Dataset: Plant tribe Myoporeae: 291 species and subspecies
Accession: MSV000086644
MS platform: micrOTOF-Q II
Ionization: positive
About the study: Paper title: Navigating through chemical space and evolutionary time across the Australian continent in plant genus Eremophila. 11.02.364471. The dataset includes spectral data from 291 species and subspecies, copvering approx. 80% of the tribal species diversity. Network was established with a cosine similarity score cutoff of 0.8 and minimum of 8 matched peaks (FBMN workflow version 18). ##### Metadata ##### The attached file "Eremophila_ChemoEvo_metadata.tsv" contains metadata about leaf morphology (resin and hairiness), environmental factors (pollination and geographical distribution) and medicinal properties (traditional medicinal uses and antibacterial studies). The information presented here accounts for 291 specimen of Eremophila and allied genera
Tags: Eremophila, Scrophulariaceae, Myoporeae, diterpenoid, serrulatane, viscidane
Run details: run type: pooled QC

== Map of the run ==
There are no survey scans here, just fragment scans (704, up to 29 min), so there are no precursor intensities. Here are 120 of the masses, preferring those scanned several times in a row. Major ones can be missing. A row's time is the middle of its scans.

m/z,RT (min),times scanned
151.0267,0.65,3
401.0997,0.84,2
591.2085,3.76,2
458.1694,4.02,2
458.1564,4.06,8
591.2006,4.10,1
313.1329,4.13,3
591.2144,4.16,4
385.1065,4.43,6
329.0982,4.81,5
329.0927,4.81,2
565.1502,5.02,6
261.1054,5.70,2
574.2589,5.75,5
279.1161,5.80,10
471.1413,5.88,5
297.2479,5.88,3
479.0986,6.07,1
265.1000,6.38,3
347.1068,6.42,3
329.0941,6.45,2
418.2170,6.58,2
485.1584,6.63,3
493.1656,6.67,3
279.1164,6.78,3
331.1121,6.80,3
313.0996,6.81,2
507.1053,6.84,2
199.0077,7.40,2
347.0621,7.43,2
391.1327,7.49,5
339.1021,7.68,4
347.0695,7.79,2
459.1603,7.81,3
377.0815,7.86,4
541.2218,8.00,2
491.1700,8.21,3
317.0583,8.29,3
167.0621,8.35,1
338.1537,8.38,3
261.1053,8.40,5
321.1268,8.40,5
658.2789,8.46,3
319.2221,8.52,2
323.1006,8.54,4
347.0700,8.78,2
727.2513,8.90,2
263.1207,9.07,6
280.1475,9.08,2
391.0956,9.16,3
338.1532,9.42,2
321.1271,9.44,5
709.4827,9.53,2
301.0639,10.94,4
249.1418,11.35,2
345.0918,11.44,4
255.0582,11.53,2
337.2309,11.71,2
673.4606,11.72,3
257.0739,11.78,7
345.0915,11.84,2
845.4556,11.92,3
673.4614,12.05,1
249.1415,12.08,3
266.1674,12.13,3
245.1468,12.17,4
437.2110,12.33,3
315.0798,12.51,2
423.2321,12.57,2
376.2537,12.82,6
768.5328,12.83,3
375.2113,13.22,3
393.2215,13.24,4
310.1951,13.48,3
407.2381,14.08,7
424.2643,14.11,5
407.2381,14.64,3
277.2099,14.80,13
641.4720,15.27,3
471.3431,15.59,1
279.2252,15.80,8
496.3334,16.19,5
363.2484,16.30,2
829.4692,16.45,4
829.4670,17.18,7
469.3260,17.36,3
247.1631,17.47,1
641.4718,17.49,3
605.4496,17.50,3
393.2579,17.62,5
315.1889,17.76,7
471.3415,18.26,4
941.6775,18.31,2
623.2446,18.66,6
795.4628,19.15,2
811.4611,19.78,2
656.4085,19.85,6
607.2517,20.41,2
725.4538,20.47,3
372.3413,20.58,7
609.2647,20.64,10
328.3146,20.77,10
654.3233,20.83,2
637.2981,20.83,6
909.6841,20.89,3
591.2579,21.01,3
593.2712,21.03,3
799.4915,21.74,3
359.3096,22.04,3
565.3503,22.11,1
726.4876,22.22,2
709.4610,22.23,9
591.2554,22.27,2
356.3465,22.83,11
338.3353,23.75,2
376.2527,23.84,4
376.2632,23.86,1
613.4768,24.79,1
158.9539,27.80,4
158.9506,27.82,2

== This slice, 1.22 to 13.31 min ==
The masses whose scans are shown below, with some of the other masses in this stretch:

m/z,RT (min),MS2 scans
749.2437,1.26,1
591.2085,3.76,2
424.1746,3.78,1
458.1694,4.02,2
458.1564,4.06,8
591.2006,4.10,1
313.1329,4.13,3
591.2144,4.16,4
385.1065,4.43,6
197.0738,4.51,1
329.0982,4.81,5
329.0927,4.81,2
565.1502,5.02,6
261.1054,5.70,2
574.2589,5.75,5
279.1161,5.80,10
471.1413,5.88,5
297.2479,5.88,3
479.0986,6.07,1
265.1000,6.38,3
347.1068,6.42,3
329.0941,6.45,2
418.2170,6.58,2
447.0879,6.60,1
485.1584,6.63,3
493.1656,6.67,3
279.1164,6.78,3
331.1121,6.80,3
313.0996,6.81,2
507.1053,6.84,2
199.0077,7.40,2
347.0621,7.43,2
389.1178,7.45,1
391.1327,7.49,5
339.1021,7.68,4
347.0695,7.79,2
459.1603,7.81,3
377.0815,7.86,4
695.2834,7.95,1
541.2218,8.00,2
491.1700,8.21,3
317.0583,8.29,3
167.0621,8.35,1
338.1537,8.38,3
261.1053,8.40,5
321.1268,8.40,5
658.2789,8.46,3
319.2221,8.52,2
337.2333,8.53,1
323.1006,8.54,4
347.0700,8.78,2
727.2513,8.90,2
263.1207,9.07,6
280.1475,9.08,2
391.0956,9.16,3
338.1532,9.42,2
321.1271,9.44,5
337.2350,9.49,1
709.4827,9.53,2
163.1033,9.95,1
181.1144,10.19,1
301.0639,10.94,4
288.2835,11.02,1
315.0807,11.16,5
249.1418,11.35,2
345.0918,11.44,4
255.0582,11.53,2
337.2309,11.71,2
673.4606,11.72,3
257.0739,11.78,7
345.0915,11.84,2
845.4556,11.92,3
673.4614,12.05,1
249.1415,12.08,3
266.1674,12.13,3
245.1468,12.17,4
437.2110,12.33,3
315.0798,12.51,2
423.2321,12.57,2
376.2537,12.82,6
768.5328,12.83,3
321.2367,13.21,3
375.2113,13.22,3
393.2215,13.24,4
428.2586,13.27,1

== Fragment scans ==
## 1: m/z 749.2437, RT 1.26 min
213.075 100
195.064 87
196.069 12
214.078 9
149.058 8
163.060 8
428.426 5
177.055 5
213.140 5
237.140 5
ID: Ion formula probably C32H45O20+. This scan alone may not settle the call. Confidence 0.84.
Chance of each structure for C16H22O10 [2M+H]+: Swertiamarin, C=CC1C(OC2OC(CO)C(O)C(O)C2O)OC=C2C(=O)OCCC21O: 0.27; CC1CC(=O)C2(O)C(C=O)=COC(OC3OC(CO)C(O)C(O)C3O)C12 (in silico): 0.06; something else: 0.67
Peak formulas, by exact mass: m/z 213.075 C10H13O5+; m/z 195.064 C10H11O4+; m/z 177.055 C10H9O3+; m/z 163.060 C6H11O5+; m/z 149.058 C9H9O2+

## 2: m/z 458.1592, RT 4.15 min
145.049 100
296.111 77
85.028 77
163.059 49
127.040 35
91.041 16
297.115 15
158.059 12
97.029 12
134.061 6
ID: [M+H]+ of C20H27NO11; probably amygdalin, N#CC(OC1OC(COC2OC(CO)C(O)C(O)C2O)C(O)C(O)C1O)c1ccccc1 or a near isomer. This scan alone may not settle the call. Confidence 0.73.
Chance of each structure for C20H27NO11 [M+H]+: amygdalin, N#CC(OC1OC(COC2OC(CO)C(O)C(O)C2O)C(O)C(O)C1O)c1ccccc1: 0.15; something else: 0.85
Peak formulas, by exact mass: m/z 296.111 C14H18NO6+ (C6H10O5 lost); m/z 163.059 C6H11O5+; m/z 158.059 C10H8NO+; m/z 145.049 C6H9O4+; m/z 134.061 C8H8NO+; m/z 127.040 C6H7O3+; m/z 97.029 C5H5O2+; m/z 91.041 C3H7O3+; m/z 85.028 C4H5O2+

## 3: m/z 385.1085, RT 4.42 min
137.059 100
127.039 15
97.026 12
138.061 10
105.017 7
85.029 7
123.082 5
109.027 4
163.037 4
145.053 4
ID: Ion C17H21O10+, likely [M+H]+ of C17H20O10; structure open. Confidence 0.74. Likely class: Organooxygen compounds.
Peak formulas, by exact mass: m/z 137.059 C8H9O2+; m/z 127.039 C6H7O3+; m/z 123.082 C8H11O+; m/z 109.027 C6H5O2+; m/z 105.017 C3H5O4+; m/z 85.029 C4H5O2+

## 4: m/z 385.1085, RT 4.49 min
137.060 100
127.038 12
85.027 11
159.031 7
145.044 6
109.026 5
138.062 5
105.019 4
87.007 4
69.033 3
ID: Ion C17H21O10+, likely [M+H]+ of C17H20O10; structure open. Confidence 0.74. Likely class: Organooxygen compounds.
Peak formulas, by exact mass: m/z 137.060 C8H9O2+; m/z 127.038 C6H7O3+; m/z 105.019 C3H5O4+; m/z 87.007 C3H3O3+; m/z 85.027 C4H5O2+

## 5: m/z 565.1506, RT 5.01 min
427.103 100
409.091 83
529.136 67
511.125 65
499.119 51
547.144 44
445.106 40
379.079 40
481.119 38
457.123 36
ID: Ion C26H29O14+, likely [M+H]+ of C26H28O14; structure open. This scan alone may not settle the call. Confidence 0.91.
Peak formulas, by exact mass: m/z 547.144 C26H27O13+ (H2O lost); m/z 529.136 C26H25O12+ (2 H2O lost); m/z 511.125 C26H23O11+ (3 H2O lost); m/z 499.119 C25H23O11+

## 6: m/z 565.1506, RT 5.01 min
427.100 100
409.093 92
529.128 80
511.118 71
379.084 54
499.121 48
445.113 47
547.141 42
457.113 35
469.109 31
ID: Ion C26H29O14+, likely [M+H]+ of C26H28O14; structure open. This scan alone may not settle the call. Confidence 0.88.
Peak formulas, by exact mass: m/z 547.141 C26H27O13+ (H2O lost); m/z 529.128 C26H25O12+ (2 H2O lost); m/z 511.118 C26H23O11+ (3 H2O lost); m/z 499.121 C25H23O11+; m/z 469.109 C24H21O10+; m/z 457.113 C23H21O10+ (C3H8O4 lost); m/z 445.113 C22H21O10+ (C4H8O4 lost); m/z 427.100 C22H19O9+ (C4H10O5 lost); m/z 409.093 C15H21O13+ (C11H8O lost); m/z 379.084 C14H19O12+ (C12H10O2 lost)

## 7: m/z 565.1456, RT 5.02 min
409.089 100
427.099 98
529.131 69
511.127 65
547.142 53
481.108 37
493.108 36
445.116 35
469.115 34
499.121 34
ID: Ion formula C26H29O14+; adduct and structure open. Confidence 1.00. Likely class: Flavonoids.
Peak formulas, by exact mass: m/z 547.142 C26H27O13+ (H2O lost); m/z 529.131 C26H25O12+ (2 H2O lost); m/z 511.127 C26H23O11+ (3 H2O lost); m/z 499.121 C25H23O11+; m/z 493.108 C26H21O10+; m/z 481.108 C25H21O10+; m/z 469.115 C24H21O10+; m/z 445.116 C22H21O10+ (C4H8O4 lost); m/z 427.099 C22H19O9+ (C4H10O5 lost)

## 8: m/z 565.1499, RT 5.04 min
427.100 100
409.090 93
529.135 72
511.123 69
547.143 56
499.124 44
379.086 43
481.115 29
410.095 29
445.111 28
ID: Ion C26H29O14+, likely [M+H]+ of C26H28O14; structure open. This scan alone may not settle the call. Confidence 0.91.
Peak formulas, by exact mass: m/z 547.143 C26H27O13+ (H2O lost); m/z 529.135 C26H25O12+ (2 H2O lost); m/z 511.123 C26H23O11+ (3 H2O lost); m/z 499.124 C25H23O11+; m/z 481.115 C25H21O10+; m/z 445.111 C22H21O10+ (C4H8O4 lost); m/z 427.100 C22H19O9+ (C4H10O5 lost); m/z 379.086 C14H19O12+ (C12H10O2 lost)

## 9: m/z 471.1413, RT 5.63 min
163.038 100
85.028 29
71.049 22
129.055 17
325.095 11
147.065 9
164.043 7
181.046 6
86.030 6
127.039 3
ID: Likely metal adduct ion. Confidence 0.58.

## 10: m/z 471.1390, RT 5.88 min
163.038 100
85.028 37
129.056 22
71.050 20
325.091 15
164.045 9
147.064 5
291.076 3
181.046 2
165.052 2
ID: Likely metal adduct ion. Confidence 0.58.

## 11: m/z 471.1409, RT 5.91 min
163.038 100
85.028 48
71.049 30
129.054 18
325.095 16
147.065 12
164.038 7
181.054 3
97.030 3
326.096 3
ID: Likely metal adduct ion. Confidence 0.58.

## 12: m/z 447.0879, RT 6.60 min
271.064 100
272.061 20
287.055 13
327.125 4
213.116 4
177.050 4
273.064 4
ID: Ion formula C21H19O11+; adduct and structure open.

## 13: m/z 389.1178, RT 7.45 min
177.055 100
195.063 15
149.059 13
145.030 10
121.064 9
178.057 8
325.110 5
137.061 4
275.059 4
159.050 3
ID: Ion formula probably C20H21O8+. Confidence 0.74.
Peak formulas, by exact mass: m/z 325.110 C19H17O5+ (CH2O2 + H2O lost); m/z 177.055 C10H9O3+; m/z 149.059 C9H9O2+; m/z 145.030 C9H5O2+; m/z 137.061 C8H9O2+; m/z 121.064 C8H9O+

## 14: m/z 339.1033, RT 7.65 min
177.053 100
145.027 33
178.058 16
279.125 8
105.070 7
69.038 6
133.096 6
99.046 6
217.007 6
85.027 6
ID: Ion formula probably C16H19O8+. Confidence 0.79.
Peak formulas, by exact mass: m/z 177.053 C10H9O3+ (C6H10O5 lost); m/z 145.027 C9H5O2+ (C7H14O6 lost); m/z 105.070 C8H9+; m/z 99.046 C5H7O2+; m/z 85.027 C4H5O2+

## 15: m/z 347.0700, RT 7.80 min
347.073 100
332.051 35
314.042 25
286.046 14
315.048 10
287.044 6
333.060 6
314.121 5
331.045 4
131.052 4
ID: Ion formula probably C17H15O8+. Confidence 0.79.
Peak formulas, by exact mass: m/z 347.073 C17H15O8+ precursor; m/z 333.060 C16H13O8+ (CH2 lost); m/z 331.045 C16H11O8+ (CH4 lost)

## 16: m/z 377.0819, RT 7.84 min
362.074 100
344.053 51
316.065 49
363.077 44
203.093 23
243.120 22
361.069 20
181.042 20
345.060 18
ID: Ion formula probably C16H18NaO9+. This ion alone may not settle the call.

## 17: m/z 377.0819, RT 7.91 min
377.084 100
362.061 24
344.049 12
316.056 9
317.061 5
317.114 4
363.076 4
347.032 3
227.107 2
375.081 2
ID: Ion formula probably C16H18NaO9+. This ion alone may not settle the call. Confidence 0.82.
Peak formulas, by exact mass: m/z 317.061 C14H14NaO7+ (C2H4O2 lost)

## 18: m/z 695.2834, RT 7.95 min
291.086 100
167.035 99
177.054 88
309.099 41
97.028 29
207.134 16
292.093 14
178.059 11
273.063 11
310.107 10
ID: Ion formula probably C34H47O15+. This scan alone may not settle the call. Confidence 0.66.
Peak formulas, by exact mass: m/z 309.099 C15H17O7+; m/z 291.086 C15H15O6+; m/z 273.063 C11H13O8+; m/z 177.054 C10H9O3+; m/z 167.035 C8H7O4+; m/z 97.028 C5H5O2+

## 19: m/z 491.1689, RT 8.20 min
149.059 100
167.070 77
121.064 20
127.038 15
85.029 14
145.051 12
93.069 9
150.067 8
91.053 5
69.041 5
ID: Ion formula C21H31O13+; adduct and structure open. This scan alone may not settle the call. Confidence 0.93.
Peak formulas, by exact mass: m/z 167.070 C9H11O3+; m/z 149.059 C9H9O2+; m/z 145.051 C6H9O4+; m/z 127.038 C6H7O3+; m/z 121.064 C8H9O+; m/z 93.069 C7H9+; m/z 91.053 C7H7+; m/z 85.029 C4H5O2+

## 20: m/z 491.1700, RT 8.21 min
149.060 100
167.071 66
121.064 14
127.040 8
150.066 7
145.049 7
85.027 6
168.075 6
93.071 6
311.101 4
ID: Ion formula C21H31O13+; adduct and structure open. This scan alone may not settle the call. Confidence 0.93.
Peak formulas, by exact mass: m/z 167.071 C9H11O3+; m/z 149.060 C9H9O2+; m/z 145.049 C6H9O4+; m/z 127.040 C6H7O3+; m/z 121.064 C8H9O+; m/z 93.071 C7H9+; m/z 85.027 C4H5O2+

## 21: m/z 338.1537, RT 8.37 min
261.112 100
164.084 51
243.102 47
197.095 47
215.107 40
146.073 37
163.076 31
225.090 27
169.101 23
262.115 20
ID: Reads as calcium adduct ion (CaC18H27O2Na+). Confidence 0.52.

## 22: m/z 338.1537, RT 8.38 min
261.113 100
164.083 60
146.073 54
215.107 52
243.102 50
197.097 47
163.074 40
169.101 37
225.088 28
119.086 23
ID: Reads as calcium adduct ion (CaC18H27O2Na+). Confidence 0.52.

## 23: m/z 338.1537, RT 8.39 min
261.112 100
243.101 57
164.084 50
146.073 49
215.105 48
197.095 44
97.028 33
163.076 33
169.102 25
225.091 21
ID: Reads as calcium adduct ion (CaC18H27O2Na+). Confidence 0.52.

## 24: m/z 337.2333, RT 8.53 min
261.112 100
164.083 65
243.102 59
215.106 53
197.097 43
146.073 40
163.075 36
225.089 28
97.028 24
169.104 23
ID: Reads as calcium adduct ion (CaC18H35NO2+). Confidence 0.53.

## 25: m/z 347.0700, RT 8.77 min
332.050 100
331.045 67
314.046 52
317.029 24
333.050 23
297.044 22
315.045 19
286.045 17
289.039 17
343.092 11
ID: Likely metal adduct ion. Confidence 0.75.

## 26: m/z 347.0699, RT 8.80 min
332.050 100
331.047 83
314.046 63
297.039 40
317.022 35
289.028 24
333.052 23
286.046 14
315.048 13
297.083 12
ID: Likely metal adduct ion. Confidence 0.75.

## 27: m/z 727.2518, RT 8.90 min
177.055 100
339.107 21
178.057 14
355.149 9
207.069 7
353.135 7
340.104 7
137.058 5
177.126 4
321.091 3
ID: Ion formula probably C33H43O18+. Confidence 0.68.
Peak formulas, by exact mass: m/z 355.149 C28H19+; m/z 339.107 C16H19O8+; m/z 177.126 C12H17O+; m/z 177.055 C10H9O3+; m/z 137.058 C8H9O2+

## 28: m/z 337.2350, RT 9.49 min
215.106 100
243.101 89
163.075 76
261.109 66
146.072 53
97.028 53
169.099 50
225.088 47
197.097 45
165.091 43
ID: Reads as calcium adduct ion (CaC18H35NO2+). Confidence 0.53.

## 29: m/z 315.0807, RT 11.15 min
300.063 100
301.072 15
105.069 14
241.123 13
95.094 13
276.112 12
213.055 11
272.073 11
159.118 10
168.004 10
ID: Ion formula probably C17H15O6+. Confidence 0.80.
Chance of each structure: Pectolinarigenin, COc1ccc(-c2cc(=O)c3c(O)c(OC)c(O)cc3o2)cc1 as [M+H]+: 0.12; Velutin, COc1cc(O)c2c(=O)cc(-c3ccc(O)c(OC)c3)oc2c1 as [M+H]+: 0.08; Rosinidin, COc1cc(-c2oc3cc(=[O+]C)cc(O)c-3cc2O)ccc1O as [M]+: 0.08; Ermanin, COc1ccc(-c2oc3cc(O)cc(O)c3c(=O)c2OC)cc1 as [M+H]+: 0.07; something else: 0.65
Peak formulas, by exact mass: m/z 301.072 C16H13O6+ (CH2 lost); m/z 213.055 C13H9O3+ (C4H6O3 lost); m/z 105.069 C8H9+

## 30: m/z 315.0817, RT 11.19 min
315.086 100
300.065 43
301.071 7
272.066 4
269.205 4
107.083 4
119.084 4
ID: Likely metal adduct ion. Confidence 0.62.

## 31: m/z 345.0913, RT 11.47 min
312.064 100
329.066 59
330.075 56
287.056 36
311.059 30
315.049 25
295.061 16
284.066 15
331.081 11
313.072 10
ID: Ion formula probably C18H17O7+. Confidence 0.80.
Peak formulas, by exact mass: m/z 329.066 C17H13O7+ (CH4 lost); m/z 315.049 C16H11O7+ (C2H6 lost); m/z 313.072 C17H13O6+ (CH4O lost); m/z 295.061 C17H11O5+; m/z 287.056 C15H11O6+ (C3H6O lost)

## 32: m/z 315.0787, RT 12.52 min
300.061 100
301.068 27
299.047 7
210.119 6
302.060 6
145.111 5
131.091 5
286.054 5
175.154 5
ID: Likely metal adduct ion. Confidence 0.62.

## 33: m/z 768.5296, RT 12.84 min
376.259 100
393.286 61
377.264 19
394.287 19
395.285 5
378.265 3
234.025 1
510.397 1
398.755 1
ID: Ion formula probably C42H70N7O6+. This ion alone may not settle the call. Confidence 0.58.
Peak formulas, by exact mass: m/z 395.285 C17H39N4O6+

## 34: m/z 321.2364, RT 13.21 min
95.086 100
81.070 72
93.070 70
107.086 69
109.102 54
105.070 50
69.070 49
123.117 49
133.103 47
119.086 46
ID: Ion formula probably C18H34NaO3+. The call may need more than this one scan. Confidence 0.54.
Peak formulas, by exact mass: m/z 133.103 C10H13+; m/z 123.117 C9H15+ (C9H19NaO3 lost); m/z 119.086 C9H11+; m/z 109.102 C8H13+; m/z 107.086 C8H11+; m/z 105.070 C8H9+; m/z 95.086 C7H11+; m/z 93.070 C7H9+; m/z 81.070 C6H9+; m/z 69.070 C5H9+

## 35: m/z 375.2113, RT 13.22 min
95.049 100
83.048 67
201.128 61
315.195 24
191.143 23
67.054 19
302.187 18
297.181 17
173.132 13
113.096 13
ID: Ion formula probably C22H31O5+. Confidence 0.80.
Peak formulas, by exact mass: m/z 315.195 C20H27O3+ (C2H4O2 lost); m/z 297.181 C20H25O2+ (C2H6O3 lost); m/z 201.128 C14H17O+ (C8H14O4 lost); m/z 191.143 C13H19O+ (C9H12O4 lost); m/z 173.132 C13H17+; m/z 113.096 C7H13O+; m/z 95.049 C6H7O+; m/z 83.048 C5H7O+; m/z 67.054 C5H7+

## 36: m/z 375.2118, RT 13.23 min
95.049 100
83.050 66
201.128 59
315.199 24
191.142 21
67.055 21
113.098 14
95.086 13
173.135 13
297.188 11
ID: Tentatively Forskolin, C=CC1(C)CC(=O)C2(O)C(C)(O1)C(OC(C)=O)C(O)C1C(C)(C)CCC(O)C12C or a related isomer (C22H34O7, [M+H-2H2O]+). Confidence 0.65. Likely class: Prenol lipids. This scan alone may not settle the call.
Chance of each structure: Forskolin, C=CC1(C)CC(=O)C2(O)C(C)(O1)C(OC(C)=O)C(O)C1C(C)(C)CCC(O)C12C as [M+H-2H2O]+: 0.34; C=CC1(C)CC(=O)C2(O)C(C)(O1)C(OC(C)=O)C=C1C(C)(C)CCC(O)C12C as [M+H-H2O]+: 0.13; Isoforskolin, C=CC1(C)CC(=O)C2(O)C(C)(O1)C(O)C(OC(C)=O)C1C(C)(C)CCC(O)C12C as [M+H-2H2O]+: 0.10; something else: 0.43
Peak formulas, by exact mass: m/z 315.199 C20H27O3+ (C2H4O2 lost); m/z 297.188 C20H25O2+ (C2H6O3 lost); m/z 201.128 C14H17O+ (C8H14O4 lost); m/z 191.142 C13H19O+ (C9H12O4 lost); m/z 95.086 C7H11+; m/z 95.049 C6H7O+; m/z 83.050 C5H7O+; m/z 67.055 C5H7+

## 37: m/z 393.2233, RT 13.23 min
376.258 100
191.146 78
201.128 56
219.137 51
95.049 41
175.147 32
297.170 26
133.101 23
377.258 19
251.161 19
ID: Ion formula probably C22H33O6+. This ion alone may not settle the call. Confidence 0.77.
Peak formulas, by exact mass: m/z 297.170 C16H25O5+ (C6H8O lost); m/z 219.137 C14H19O2+ (C8H14O4 lost); m/z 201.128 C14H17O+ (C8H16O5 lost); m/z 175.147 C13H19+; m/z 133.101 C10H13+; m/z 95.049 C6H7O+

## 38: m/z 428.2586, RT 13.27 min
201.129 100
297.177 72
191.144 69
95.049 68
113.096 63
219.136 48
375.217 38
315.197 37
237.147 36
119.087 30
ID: Elutes with scan 36, and together they fit one molecule, C22H34O7, as [M+H-2H2O]+ there and [M+NH4]+ here. So this ion is probably C22H38NO7+.
Peak formulas, by exact mass: m/z 375.217 C22H31O5+ (2 H2O + NH3 lost); m/z 315.197 C20H27O3+; m/z 237.147 C14H21O3+ (C8H17NO4 lost); m/z 219.136 C14H19O2+; m/z 201.129 C14H17O+; m/z 191.144 C13H19O+; m/z 119.087 C9H11+; m/z 113.096 C7H13O+; m/z 95.049 C6H7O+

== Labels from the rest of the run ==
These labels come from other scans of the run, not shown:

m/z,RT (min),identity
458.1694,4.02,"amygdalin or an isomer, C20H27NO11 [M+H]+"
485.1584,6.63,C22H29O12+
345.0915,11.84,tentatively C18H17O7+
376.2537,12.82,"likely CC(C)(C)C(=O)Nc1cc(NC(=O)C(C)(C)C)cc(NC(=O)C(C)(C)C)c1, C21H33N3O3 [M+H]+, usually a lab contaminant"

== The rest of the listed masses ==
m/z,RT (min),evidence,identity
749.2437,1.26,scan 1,tentatively C32H45O20+
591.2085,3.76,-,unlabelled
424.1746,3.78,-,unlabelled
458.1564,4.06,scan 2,"likely amygdalin or an isomer, C20H27NO11 [M+H]+"
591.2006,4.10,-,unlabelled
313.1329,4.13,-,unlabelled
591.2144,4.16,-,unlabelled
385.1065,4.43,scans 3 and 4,probably C17H20O10 [M+H]+
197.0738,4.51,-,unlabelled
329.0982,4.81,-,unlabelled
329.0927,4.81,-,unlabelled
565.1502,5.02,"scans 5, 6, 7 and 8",probably C26H28O14 [M+H]+
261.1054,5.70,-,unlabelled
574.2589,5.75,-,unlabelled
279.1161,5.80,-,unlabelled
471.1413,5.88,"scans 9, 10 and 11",probably a metal adduct ion
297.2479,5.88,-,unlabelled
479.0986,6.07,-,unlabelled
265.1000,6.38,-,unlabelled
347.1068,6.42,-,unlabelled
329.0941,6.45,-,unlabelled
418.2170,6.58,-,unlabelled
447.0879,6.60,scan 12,probably C21H19O11+
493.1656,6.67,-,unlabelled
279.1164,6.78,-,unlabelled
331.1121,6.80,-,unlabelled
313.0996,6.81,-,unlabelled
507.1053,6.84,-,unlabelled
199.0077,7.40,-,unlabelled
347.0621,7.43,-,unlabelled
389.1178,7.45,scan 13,tentatively C20H21O8+
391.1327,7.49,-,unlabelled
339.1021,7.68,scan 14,tentatively C16H19O8+
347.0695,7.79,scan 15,tentatively C17H15O8+
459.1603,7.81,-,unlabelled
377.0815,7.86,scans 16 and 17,tentatively C16H18NaO9+
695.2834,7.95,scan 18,tentatively C34H47O15+
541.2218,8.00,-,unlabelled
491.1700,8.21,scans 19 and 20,probably C21H31O13+
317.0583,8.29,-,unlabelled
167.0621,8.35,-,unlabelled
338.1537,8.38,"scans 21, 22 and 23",probably a calcium adduct ion
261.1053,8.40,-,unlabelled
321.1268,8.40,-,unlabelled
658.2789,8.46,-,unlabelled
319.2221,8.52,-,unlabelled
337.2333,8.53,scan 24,probably a calcium adduct ion
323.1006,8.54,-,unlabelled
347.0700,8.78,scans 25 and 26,probably a metal adduct ion
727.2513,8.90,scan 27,tentatively C33H43O18+
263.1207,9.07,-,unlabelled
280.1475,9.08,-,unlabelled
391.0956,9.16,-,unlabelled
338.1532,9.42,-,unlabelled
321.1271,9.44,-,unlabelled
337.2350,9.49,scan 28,probably a calcium adduct ion
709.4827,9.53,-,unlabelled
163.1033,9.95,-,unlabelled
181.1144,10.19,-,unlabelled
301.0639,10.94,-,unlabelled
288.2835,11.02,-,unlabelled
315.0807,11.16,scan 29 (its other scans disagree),tentatively C17H15O6+
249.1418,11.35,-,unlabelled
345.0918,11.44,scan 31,tentatively C18H17O7+
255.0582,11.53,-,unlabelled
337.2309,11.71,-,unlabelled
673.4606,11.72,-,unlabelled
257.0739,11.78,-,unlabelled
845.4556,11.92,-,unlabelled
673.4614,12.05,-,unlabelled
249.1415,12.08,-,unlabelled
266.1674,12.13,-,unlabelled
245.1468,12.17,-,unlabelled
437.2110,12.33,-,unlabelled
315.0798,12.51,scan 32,probably a metal adduct ion
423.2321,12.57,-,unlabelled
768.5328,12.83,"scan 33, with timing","probably [2M+NH4]+ of the molecule that gives 376.2537 (C21H33N3O3), usually a lab contaminant"
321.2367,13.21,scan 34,tentatively C18H34NaO3+
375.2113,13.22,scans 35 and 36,"tentatively Forskolin or an isomer, C22H34O7 [M+H-2H2O]+"
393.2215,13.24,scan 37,tentatively C22H33O6+
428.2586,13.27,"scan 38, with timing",probably [M+NH4]+ of the molecule that gives 375.2113 (tentatively Forskolin or an isomer)

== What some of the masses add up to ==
- At 12.82 min, 2 masses probably come from one molecule, likely CC(C)(C)C(=O)Nc1cc(NC(=O)C(C)(C)C)cc(NC(=O)C(C)(C)C)c1 (C21H33N3O3), usually a lab contaminant: 376.2537 [M+H]+ and 768.5328 [2M+NH4]+.
- At 13.22 min, 2 masses probably come from one molecule, tentatively Forskolin or an isomer (C22H34O7): 375.2113 [M+H-2H2O]+ and 428.2586 [M+NH4]+.